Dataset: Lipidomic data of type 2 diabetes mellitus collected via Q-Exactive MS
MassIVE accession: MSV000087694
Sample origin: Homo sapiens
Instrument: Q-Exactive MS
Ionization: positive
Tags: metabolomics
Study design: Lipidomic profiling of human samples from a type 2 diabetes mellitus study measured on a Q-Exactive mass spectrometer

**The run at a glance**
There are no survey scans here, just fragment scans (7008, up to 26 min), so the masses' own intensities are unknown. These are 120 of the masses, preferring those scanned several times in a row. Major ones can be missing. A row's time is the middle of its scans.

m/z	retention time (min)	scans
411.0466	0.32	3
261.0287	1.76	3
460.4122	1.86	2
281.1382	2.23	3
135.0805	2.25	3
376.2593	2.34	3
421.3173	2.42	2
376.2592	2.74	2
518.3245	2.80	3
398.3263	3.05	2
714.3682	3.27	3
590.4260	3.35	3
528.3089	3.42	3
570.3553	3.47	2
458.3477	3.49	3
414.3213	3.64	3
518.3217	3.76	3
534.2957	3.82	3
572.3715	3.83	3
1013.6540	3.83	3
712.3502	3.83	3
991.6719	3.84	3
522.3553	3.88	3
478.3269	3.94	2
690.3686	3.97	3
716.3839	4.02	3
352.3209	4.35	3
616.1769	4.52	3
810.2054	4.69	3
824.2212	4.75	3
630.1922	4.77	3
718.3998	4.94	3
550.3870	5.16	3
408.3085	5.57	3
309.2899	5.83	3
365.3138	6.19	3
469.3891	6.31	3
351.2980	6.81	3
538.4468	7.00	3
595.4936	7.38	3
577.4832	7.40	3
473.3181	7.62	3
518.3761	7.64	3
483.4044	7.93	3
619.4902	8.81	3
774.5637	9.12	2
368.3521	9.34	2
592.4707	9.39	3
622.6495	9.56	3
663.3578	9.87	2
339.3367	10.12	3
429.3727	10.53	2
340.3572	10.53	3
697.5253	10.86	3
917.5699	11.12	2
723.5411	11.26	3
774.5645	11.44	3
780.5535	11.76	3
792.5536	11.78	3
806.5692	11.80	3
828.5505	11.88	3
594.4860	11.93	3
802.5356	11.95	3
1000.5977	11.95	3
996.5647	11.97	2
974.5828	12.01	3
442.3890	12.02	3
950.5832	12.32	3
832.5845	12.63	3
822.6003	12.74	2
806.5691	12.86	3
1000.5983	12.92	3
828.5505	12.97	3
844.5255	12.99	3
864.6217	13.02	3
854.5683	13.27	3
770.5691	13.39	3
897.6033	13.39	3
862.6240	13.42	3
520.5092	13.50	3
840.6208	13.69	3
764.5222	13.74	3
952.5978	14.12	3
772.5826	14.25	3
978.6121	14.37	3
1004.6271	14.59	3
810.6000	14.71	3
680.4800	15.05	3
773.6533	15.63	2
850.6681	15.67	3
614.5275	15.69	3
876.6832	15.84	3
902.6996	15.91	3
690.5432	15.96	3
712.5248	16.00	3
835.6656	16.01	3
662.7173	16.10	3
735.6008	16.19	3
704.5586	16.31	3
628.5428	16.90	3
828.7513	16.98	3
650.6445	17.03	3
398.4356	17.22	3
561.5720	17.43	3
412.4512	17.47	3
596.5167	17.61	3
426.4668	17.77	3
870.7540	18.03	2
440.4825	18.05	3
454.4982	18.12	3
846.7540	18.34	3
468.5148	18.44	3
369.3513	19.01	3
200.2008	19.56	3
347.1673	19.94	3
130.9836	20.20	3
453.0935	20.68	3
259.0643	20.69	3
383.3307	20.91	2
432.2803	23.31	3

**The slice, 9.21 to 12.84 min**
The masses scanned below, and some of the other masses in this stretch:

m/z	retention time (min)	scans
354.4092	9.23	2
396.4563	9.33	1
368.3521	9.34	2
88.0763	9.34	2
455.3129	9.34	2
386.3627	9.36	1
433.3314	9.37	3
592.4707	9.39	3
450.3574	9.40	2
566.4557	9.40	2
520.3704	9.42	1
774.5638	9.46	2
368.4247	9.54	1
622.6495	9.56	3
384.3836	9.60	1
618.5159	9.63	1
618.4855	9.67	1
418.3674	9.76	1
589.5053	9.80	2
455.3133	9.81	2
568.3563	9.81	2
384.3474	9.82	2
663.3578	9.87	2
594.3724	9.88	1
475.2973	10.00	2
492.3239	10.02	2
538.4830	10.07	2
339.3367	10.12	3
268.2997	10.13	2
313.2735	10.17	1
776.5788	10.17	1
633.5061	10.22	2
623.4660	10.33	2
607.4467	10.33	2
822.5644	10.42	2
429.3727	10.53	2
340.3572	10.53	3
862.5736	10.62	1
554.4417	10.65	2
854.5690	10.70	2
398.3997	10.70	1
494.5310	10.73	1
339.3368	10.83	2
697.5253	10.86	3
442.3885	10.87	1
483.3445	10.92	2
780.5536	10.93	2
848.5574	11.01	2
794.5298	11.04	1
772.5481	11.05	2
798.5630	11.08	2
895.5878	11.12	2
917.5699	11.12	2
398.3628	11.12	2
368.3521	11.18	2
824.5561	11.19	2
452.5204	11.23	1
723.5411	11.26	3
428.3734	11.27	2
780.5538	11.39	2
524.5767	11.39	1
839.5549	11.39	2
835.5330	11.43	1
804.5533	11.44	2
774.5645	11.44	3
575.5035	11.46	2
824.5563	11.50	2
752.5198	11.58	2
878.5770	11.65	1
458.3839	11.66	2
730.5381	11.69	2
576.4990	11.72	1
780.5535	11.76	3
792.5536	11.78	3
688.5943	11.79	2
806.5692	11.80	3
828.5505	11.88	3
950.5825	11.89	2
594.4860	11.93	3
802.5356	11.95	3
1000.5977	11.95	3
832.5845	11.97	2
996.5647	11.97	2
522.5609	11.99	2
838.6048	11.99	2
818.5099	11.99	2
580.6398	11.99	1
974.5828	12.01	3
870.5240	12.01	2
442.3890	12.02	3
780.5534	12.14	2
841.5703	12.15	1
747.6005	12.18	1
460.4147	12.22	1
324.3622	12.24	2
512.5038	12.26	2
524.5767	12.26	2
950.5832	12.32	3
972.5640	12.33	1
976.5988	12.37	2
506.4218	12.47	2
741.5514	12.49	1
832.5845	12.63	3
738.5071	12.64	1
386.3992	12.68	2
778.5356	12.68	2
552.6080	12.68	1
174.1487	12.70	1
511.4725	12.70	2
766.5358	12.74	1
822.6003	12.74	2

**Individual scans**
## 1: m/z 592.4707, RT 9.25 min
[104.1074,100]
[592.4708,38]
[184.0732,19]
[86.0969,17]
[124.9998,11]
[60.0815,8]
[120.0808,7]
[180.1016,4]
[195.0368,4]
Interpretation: Probably LPC O-24:1, C32H66NO6P, as [M+H]+.
Peak assignments: 592.4708 precursor; 184.0732 C5H15NO4P+; 124.9998 C2H6O4P+; 120.0808 C8H10N+; 104.1074 C5H14NO+; 86.0969 C5H12N+; 60.0815 C3H10N+

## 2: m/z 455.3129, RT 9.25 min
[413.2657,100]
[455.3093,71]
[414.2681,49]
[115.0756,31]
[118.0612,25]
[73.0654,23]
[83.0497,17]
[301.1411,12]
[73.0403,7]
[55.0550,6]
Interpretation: Low-mass fragments fit 115.0756 C6H11O2+, 83.0497 C5H7O+, 73.0654 C4H9O+, 73.0403 C2H5N2O+.

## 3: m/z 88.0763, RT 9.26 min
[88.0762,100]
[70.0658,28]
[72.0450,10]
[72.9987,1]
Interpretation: C4H10NO+; most likely C4H9NO as [M+H]+. No structure assigned.
Peak assignments: 88.0762 precursor; 72.0450 C3H6NO+ (loss of CH4); 70.0658 C4H8N+ (loss of H2O)

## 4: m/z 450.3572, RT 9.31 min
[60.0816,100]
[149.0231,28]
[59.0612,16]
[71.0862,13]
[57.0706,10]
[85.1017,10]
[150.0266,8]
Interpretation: Tentative composition C27H48NO4+. Another ion of the same compound would help confirm this.
Peak assignments: 149.0231 C8H5O3+; 85.1017 C6H13+; 71.0862 C5H11+; 57.0706 C4H9+

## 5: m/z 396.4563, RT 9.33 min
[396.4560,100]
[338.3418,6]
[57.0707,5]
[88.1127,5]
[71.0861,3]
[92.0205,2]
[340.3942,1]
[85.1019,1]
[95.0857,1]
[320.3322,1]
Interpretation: C27H58N+; most likely C27H57N as [M+H]+. No structure assigned. A better scan would help confirm this.
Peak assignments: 396.4560 precursor; 340.3942 C23H50N+ (loss of C4H8); 88.1127 C5H14N+; 85.1019 C6H13+; 71.0861 C5H11+; 57.0707 C4H9+

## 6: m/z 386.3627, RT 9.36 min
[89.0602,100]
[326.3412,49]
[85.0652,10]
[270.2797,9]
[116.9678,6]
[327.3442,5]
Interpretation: The ion is C23H48NO3+.
Peak assignments: 270.2797 C17H36NO+ (loss of C6H12O2); 85.0652 C5H9O+

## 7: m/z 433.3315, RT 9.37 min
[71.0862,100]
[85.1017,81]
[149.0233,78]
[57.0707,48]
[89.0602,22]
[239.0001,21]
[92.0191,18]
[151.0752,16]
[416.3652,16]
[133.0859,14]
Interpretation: C27H45O4+; most likely C27H44O4 as [M+H]+. No structure assigned.
Peak assignments: 151.0752 C9H11O2+; 149.0233 C8H5O3+; 85.1017 C6H13+; 71.0862 C5H11+; 57.0707 C4H9+
Chance of each structure for C27H44O4 [M+H]+: CC(C)CCCCCCCOC(=O)c1ccccc1C(=O)OCCCCCCC(C)C, p=0.14; 2-O-decyl 1-O-nonyl benzene-1,2-dicarboxylate, CCCCCCCCCCOC(=O)c1ccccc1C(=O)OCCCCCCCCC, p=0.09; not listed, p=0.77

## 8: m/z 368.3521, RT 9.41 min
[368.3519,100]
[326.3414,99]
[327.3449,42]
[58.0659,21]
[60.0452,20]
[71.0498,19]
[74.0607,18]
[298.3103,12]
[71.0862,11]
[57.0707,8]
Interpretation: The ion is C23H46NO2+.

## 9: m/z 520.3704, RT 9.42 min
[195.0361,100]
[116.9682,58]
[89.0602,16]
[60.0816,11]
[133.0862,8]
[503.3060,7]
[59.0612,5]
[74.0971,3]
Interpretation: Low-mass fragments fit 133.0862 C6H13O3+, 89.0602 C4H9O2+.

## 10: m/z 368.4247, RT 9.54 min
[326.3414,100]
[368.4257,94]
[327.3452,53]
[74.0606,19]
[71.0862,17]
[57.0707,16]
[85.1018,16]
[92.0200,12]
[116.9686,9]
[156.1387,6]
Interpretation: Tentative composition C25H54N+. Some main peaks are unassigned, so the spectrum may be mixed.

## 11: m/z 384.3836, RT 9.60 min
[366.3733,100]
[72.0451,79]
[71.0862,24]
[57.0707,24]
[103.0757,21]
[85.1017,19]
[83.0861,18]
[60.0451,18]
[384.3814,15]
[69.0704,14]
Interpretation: C24H50NO2+; most likely C24H49NO2 as [M+H]+. No structure assigned.
Peak assignments: 384.3814 precursor; 366.3733 C24H48NO+ (loss of H2O); 103.0757 C5H11O2+; 85.1017 C6H13+; 83.0861 C6H11+; 72.0451 C3H6NO+; 71.0862 C5H11+; 69.0704 C5H9+; 60.0451 C2H6NO+; 57.0707 C4H9+

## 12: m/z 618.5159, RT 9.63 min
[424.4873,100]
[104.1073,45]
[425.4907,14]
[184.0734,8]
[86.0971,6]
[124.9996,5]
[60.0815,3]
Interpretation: Low-mass fragments fit 104.1073 C5H14NO+, 86.0971 C5H12N+.

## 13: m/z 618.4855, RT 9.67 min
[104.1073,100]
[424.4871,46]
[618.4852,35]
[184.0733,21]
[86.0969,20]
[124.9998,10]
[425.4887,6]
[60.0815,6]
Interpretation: The ion is C34H69NO6P+.
Peak assignments: 618.4852 precursor; 184.0733 C5H15NO4P+; 124.9998 C2H6O4P+; 104.1073 C5H14NO+; 86.0969 C5H12N+; 60.0815 C3H10N+

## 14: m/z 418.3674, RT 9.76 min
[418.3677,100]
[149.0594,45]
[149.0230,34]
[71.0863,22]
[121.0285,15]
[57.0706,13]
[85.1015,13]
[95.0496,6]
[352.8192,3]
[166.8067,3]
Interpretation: Tentative composition C27H48NO2+.
Peak assignments: 418.3677 precursor; 149.0594 C9H9O2+; 121.0285 C7H5O2+; 95.0496 C6H7O+; 85.1015 C6H13+; 71.0863 C5H11+; 57.0706 C4H9+

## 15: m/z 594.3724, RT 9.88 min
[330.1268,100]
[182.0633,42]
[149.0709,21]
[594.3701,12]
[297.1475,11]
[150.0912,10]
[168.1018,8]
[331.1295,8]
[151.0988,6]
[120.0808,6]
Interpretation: Low-mass fragments fit 151.0988 C7H11N4+, 149.0709 C8H9N2O+, 120.0808 C8H10N+.

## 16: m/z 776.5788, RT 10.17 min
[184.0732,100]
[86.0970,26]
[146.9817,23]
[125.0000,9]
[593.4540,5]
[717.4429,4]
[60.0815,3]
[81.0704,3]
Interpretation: C42H83NO9P+; most likely C42H82NO9P as [M+H]+. No structure assigned.
Peak assignments: 593.4540 C32H66O7P+ (loss of C10H17NO2); 184.0732 C5H15NO4P+; 125.0000 C2H6O4P+; 86.0970 C5H12N+

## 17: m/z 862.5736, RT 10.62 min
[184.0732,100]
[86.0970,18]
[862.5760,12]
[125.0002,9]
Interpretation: Tentative composition C52H81NO7P+. Another ion of the same compound would help confirm this.
Peak assignments: 862.5760 precursor; 184.0732 C5H15NO4P+; 125.0002 C2H6O4P+; 86.0970 C5H12N+

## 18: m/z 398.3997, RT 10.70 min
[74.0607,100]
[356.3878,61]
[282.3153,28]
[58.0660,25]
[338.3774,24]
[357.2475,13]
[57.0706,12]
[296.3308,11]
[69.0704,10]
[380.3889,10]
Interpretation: Low-mass fragments fit 74.0607 C3H8NO+, 69.0704 C5H9+.

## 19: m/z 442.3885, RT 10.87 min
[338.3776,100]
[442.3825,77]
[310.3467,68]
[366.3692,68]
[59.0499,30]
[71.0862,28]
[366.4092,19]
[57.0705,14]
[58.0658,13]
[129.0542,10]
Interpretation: Mass differences fit C5H8O4 to 310.3467. Low-mass fragments fit 71.0862 C5H11+, 58.0658 C3H8N+, 57.0705 C4H9+.

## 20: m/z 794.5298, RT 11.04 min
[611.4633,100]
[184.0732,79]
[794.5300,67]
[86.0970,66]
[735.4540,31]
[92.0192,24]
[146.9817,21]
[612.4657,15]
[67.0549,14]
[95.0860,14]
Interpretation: The ion is C42H78NNaO9P+.
Peak assignments: 794.5300 precursor; 146.9817 C2H5NaO4P+; 95.0860 C7H11+; 86.0970 C5H12N+; 67.0549 C5H7+

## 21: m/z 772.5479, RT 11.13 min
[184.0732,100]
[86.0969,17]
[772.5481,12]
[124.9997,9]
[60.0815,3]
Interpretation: Probably PC 34:3;O, C42H78NO9P, as [M+H]+.
Peak assignments: 772.5481 precursor; 184.0732 C5H15NO4P+; 124.9997 C2H6O4P+; 86.0969 C5H12N+

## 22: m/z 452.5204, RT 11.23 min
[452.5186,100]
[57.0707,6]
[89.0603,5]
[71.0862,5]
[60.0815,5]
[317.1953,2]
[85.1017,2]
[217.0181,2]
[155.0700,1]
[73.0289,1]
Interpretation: Low-mass fragments fit 89.0603 C4H9O2+, 85.1017 C6H13+, 73.0289 C3H5O2+, 71.0862 C5H11+, 60.0815 C3H10N+.

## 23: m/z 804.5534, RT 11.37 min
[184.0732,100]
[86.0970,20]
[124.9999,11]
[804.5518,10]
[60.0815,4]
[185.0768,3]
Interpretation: C46H79NO8P+; most likely C46H78NO8P as [M+H]+. No structure assigned.
Peak assignments: 804.5518 precursor; 184.0732 C5H15NO4P+; 124.9999 C2H6O4P+; 86.0970 C5H12N+

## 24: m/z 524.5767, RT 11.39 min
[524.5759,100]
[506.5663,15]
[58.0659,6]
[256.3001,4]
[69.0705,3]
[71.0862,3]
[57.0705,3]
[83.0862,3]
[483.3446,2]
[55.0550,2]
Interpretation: C35H74NO+; most likely C35H73NO as [M+H]+. No structure assigned.
Peak assignments: 524.5759 precursor; 506.5663 C35H72N+ (loss of H2O); 256.3001 C17H38N+; 83.0862 C6H11+; 71.0862 C5H11+; 69.0705 C5H9+; 58.0659 C3H8N+; 57.0705 C4H9+; 55.0550 C4H7+
Chance of each structure for C35H73NO [M+H]+: 18-(heptadecylamino)octadecan-7-ol, CCCCCCCCCCCCCCCCCNCCCCCCCCCCCC(O)CCCCCC, p=0.08; CCCCCCCCCCCCCCCCCNCC(O)CCCCCCCCCCCCCCCC (in silico), p=0.07; not listed, p=0.85

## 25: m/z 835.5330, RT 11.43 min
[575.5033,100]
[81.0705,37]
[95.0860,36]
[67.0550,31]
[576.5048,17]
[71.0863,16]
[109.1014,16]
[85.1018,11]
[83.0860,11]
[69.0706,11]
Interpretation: C43H80O13P+; most likely C43H79O13P as [M+H]+. No structure assigned.
Peak assignments: 575.5033 C37H67O4+; 109.1014 C8H13+; 95.0860 C7H11+; 85.1018 C6H13+; 83.0860 C6H11+; 81.0705 C6H9+; 71.0863 C5H11+; 69.0706 C5H9+; 67.0550 C5H7+

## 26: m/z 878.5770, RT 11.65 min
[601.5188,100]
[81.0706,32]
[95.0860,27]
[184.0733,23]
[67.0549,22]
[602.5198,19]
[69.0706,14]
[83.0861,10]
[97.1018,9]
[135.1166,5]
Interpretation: [M+NH4]+ of PI 36:3, C45H81O13P (rule-based lipid annotation).
Peak assignments: 135.1166 C10H15+; 97.1018 C7H13+; 95.0860 C7H11+; 83.0861 C6H11+; 81.0706 C6H9+; 69.0706 C5H9+; 67.0549 C5H7+

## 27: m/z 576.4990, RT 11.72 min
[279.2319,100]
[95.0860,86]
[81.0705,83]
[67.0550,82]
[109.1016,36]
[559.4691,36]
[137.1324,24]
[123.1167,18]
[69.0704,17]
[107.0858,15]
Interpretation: C36H66NO4+; most likely C36H62O4 as [M+NH4]+. No structure assigned.
Peak assignments: 279.2319 C18H31O2+; 137.1324 C10H17+; 123.1167 C9H15+; 109.1016 C8H13+; 107.0858 C8H11+; 95.0860 C7H11+; 81.0705 C6H9+; 69.0704 C5H9+; 67.0550 C5H7+
Chance of each structure for C36H62O4 [M+NH4]+: CCCCCC=CCC=CCCCCCCCC(=O)OC(C=CC=CCCCCCCCC(=O)O)CCCCC, p=0.07; CCCCCC=CCC=CCCCCCCCC(=O)OC(CCCCCCC=CCC=CCCCCC)C(=O)O, p=0.06; not listed, p=0.87

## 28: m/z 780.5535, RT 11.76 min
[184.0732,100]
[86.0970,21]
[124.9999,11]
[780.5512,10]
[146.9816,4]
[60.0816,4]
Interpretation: C44H79NO8P+; most likely C44H78NO8P as [M+H]+. No structure assigned.
Peak assignments: 780.5512 precursor; 184.0732 C5H15NO4P+; 124.9999 C2H6O4P+; 86.0970 C5H12N+

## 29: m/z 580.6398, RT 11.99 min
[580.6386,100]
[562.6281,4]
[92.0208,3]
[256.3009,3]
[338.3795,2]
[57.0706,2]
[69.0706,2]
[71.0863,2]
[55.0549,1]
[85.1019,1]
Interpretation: The ion is C39H82NO+.
Peak assignments: 580.6386 precursor; 338.3795 C23H48N+; 256.3009 C17H38N+; 85.1019 C6H13+; 71.0863 C5H11+; 69.0706 C5H9+; 57.0706 C4H9+; 55.0549 C4H7+

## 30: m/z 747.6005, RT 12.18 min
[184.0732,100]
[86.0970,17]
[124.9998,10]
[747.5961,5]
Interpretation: Tentative formulas, best first: C41H84N2O7P+, score 0.71. If C41H84N2O7P+: assigned ions: 184.0732 C5H15NO4P+, 124.9998 C2H6O4P+, 86.0970 C5H12N+.

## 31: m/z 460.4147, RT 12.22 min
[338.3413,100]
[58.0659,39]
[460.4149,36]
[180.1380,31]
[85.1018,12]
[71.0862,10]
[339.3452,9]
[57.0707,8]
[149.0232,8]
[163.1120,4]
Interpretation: Tentative composition C30H54NO2+.

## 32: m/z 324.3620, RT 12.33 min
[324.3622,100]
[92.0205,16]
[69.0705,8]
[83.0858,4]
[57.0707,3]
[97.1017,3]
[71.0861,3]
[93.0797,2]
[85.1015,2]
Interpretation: The ion is C22H46N+.
Peak assignments: 324.3622 precursor; 97.1017 C7H13+; 85.1015 C6H13+; 83.0858 C6H11+; 71.0861 C5H11+; 69.0705 C5H9+; 57.0707 C4H9+

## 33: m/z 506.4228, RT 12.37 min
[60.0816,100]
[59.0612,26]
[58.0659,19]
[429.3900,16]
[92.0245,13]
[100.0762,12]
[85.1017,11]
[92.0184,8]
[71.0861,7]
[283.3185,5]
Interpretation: Low-mass fragments fit 100.0762 C5H10NO+, 92.0245 C4H2N3+, 85.1017 C6H13+, 71.0861 C5H11+.

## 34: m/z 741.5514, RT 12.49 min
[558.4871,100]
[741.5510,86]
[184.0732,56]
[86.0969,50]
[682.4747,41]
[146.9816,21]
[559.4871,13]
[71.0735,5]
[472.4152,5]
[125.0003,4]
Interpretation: C39H79N2NaO7P+; most likely C39H79N2O7P as [M+Na]+. No structure assigned.
Peak assignments: 741.5510 precursor; 558.4871 C34H65NNaO3+ (loss of C5H14NO4P); 472.4152 C29H55NNaO2+; 146.9816 C2H5NaO4P+; 86.0969 C5H12N+

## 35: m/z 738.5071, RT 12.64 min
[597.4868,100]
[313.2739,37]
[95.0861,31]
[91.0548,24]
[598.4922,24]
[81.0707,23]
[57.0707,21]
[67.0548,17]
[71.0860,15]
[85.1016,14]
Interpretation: Fragments are those of a phosphatidylethanolamine. Mass fits PE 36:5, C41H72NO8P, as [M+H]+. Only the total of carbons and double bonds is known.
Peak assignments: 313.2739 C19H37O3+; 95.0861 C7H11+; 91.0548 C7H7+; 85.1016 C6H13+; 81.0707 C6H9+; 71.0860 C5H11+; 67.0548 C5H7+; 57.0707 C4H9+

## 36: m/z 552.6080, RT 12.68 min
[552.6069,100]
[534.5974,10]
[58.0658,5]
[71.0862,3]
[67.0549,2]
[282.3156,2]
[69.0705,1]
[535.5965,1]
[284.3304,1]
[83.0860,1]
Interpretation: C37H78NO+; most likely C37H77NO as [M+H]+. No structure assigned.
Peak assignments: 552.6069 precursor; 534.5974 C37H76N+ (loss of H2O); 282.3156 C19H40N+; 83.0860 C6H11+; 71.0862 C5H11+; 69.0705 C5H9+; 67.0549 C5H7+; 58.0658 C3H8N+
Chance of each structure for C37H77NO [M+H]+: CCCCCCCCCCCCCCCCCCN(C)CC(O)CCCCCCCCCCCCCCCC (in silico), p=0.12; not listed, p=0.88

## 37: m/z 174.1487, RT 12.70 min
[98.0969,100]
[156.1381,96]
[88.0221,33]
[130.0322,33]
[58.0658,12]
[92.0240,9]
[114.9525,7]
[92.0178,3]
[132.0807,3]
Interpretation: The ion is C9H20NO2+.
Peak assignments: 156.1381 C9H18NO+ (loss of H2O); 98.0969 C6H12N+ (loss of C3H8O2); 58.0658 C3H8N+ (loss of C6H12O2)

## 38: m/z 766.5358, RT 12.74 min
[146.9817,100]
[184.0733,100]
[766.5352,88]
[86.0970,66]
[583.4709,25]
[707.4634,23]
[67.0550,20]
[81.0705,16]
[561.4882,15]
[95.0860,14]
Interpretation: The ion is C41H78NNaO8P+.
Peak assignments: 766.5352 precursor; 707.4634 C38H69NaO8P+ (loss of C3H9N); 146.9817 C2H5NaO4P+; 95.0860 C7H11+; 86.0970 C5H12N+; 81.0705 C6H9+; 67.0550 C5H7+

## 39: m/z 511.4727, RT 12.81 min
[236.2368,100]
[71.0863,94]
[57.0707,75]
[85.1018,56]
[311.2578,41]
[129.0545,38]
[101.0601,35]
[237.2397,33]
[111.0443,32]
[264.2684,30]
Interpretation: The ion is C32H63O4+. Class: Fatty Acyls.
Peak assignments: 129.0545 C6H9O3+; 111.0443 C6H7O2+; 101.0601 C5H9O2+; 85.1018 C6H13+; 71.0863 C5H11+; 57.0707 C4H9+

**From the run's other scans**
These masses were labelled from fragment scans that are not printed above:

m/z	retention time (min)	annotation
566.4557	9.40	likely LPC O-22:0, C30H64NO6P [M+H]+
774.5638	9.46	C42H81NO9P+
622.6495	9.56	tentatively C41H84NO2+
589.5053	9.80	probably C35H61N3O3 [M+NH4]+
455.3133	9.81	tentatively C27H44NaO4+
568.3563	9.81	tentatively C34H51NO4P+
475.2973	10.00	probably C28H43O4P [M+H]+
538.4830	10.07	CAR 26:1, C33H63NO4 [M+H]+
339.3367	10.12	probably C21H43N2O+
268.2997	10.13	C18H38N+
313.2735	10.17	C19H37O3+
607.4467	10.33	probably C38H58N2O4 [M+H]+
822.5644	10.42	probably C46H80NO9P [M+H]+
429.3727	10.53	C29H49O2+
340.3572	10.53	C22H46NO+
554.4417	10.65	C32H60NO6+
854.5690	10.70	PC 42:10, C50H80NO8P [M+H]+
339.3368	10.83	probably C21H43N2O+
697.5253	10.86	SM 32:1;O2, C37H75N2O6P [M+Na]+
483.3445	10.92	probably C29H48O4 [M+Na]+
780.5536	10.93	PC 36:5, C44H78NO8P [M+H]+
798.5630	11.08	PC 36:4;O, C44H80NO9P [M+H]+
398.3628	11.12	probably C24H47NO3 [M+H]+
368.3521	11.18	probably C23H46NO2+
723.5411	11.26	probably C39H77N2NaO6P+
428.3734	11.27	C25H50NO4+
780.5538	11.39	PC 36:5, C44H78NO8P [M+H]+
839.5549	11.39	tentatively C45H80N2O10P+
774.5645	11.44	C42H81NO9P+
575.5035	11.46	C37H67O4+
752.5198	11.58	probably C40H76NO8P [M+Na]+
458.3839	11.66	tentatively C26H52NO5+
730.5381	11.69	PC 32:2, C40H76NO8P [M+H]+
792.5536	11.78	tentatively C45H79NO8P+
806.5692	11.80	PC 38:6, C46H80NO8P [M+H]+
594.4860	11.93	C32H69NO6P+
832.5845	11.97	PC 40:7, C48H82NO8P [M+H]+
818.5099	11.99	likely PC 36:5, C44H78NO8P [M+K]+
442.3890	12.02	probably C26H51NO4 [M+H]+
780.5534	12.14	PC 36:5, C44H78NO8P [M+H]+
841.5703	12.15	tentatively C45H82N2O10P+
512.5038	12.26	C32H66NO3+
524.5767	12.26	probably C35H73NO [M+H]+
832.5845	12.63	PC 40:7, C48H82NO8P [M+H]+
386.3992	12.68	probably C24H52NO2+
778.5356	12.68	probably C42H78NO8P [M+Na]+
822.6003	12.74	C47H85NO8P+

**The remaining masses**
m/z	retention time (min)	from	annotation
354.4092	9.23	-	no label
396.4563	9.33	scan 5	probably C27H57N [M+H]+
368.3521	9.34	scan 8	probably C23H46NO2+
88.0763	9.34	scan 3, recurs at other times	probably C4H9NO [M+H]+ (perhaps background, or a peak's tail)
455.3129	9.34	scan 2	no label
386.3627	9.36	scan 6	C23H48NO3+
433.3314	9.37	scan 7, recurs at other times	probably C27H44O4 [M+H]+ (perhaps background, or a peak's tail)
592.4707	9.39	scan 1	likely LPC O-24:1, C32H66NO6P [M+H]+
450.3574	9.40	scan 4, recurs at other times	tentatively C27H48NO4+ (perhaps background, or a peak's tail)
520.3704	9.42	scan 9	no label
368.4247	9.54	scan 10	tentatively C25H54N+ (the spectrum may be mixed)
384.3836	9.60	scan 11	probably C24H49NO2 [M+H]+
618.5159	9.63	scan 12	no label
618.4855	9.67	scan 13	C34H69NO6P+
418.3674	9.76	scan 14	tentatively C27H48NO2+
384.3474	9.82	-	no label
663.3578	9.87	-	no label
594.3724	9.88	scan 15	no label
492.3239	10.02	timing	probably [M+NH4]+ of the molecule that gives 475.2973 (C28H43O4P)
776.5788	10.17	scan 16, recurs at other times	probably C42H82NO9P [M+H]+ (perhaps background, or a peak's tail)
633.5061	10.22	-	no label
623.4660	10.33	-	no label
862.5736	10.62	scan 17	tentatively C52H81NO7P+
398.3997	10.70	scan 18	no label
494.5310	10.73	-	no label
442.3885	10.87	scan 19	no label
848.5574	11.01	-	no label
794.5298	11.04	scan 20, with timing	probably [M+Na]+ of the molecule that gives 772.5481 (likely PC 34:3;O)
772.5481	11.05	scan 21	likely PC 34:3;O, C42H78NO9P [M+H]+
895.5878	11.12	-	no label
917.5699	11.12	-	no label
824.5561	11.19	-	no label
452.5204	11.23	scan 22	no label
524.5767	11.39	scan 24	probably C35H73NO [M+H]+
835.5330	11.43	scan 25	probably C43H79O13P [M+H]+
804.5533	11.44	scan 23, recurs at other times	probably C46H78NO8P [M+H]+ (perhaps background, or a peak's tail)
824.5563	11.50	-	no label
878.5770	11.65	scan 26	PI 36:3, C45H81O13P [M+NH4]+
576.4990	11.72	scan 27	probably C36H62O4 [M+NH4]+
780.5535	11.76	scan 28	probably C44H78NO8P [M+H]+
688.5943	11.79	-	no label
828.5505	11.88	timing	probably [M+Na]+ of the molecule that gives 806.5692 (PC 38:6)
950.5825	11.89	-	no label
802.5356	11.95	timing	probably [M+Na]+ of the molecule that gives 818.5099 (likely PC 36:5)
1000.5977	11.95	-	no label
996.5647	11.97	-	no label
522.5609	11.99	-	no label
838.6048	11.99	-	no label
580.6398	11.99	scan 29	C39H82NO+
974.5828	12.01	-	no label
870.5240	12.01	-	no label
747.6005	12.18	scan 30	no label
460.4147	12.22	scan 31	tentatively C30H54NO2+
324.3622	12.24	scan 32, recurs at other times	C22H46N+ (perhaps background, or a peak's tail)
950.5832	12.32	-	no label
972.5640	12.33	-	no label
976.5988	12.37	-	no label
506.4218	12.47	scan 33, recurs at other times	no label (perhaps background, or a peak's tail)
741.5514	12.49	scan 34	probably C39H79N2O7P [M+Na]+
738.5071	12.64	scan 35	PE 36:5, C41H72NO8P [M+H]+
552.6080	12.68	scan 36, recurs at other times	probably C37H77NO [M+H]+ (perhaps background, or a peak's tail)
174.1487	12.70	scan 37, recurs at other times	C9H20NO2+ (perhaps background, or a peak's tail)
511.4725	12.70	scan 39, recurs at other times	C32H63O4+ (perhaps background, or a peak's tail)
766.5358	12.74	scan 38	C41H78NNaO8P+

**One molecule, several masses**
- At 10.00 min, 2 masses probably come from one molecule, C28H43O4P: 475.2973 [M+H]+ and 492.3239 [M+NH4]+.
- At 11.05 min, 2 masses probably come from one molecule, likely PC 34:3;O (C42H78NO9P): 772.5481 [M+H]+ and 794.5298 [M+Na]+.
- At 11.80 min, 2 masses probably come from one molecule, PC 38:6 (C46H80NO8P): 806.5692 [M+H]+ and 828.5505 [M+Na]+.
- At 11.99 min, 2 masses probably come from one molecule, likely PC 36:5 (C44H78NO8P): 818.5099 [M+K]+ and 802.5356 [M+Na]+.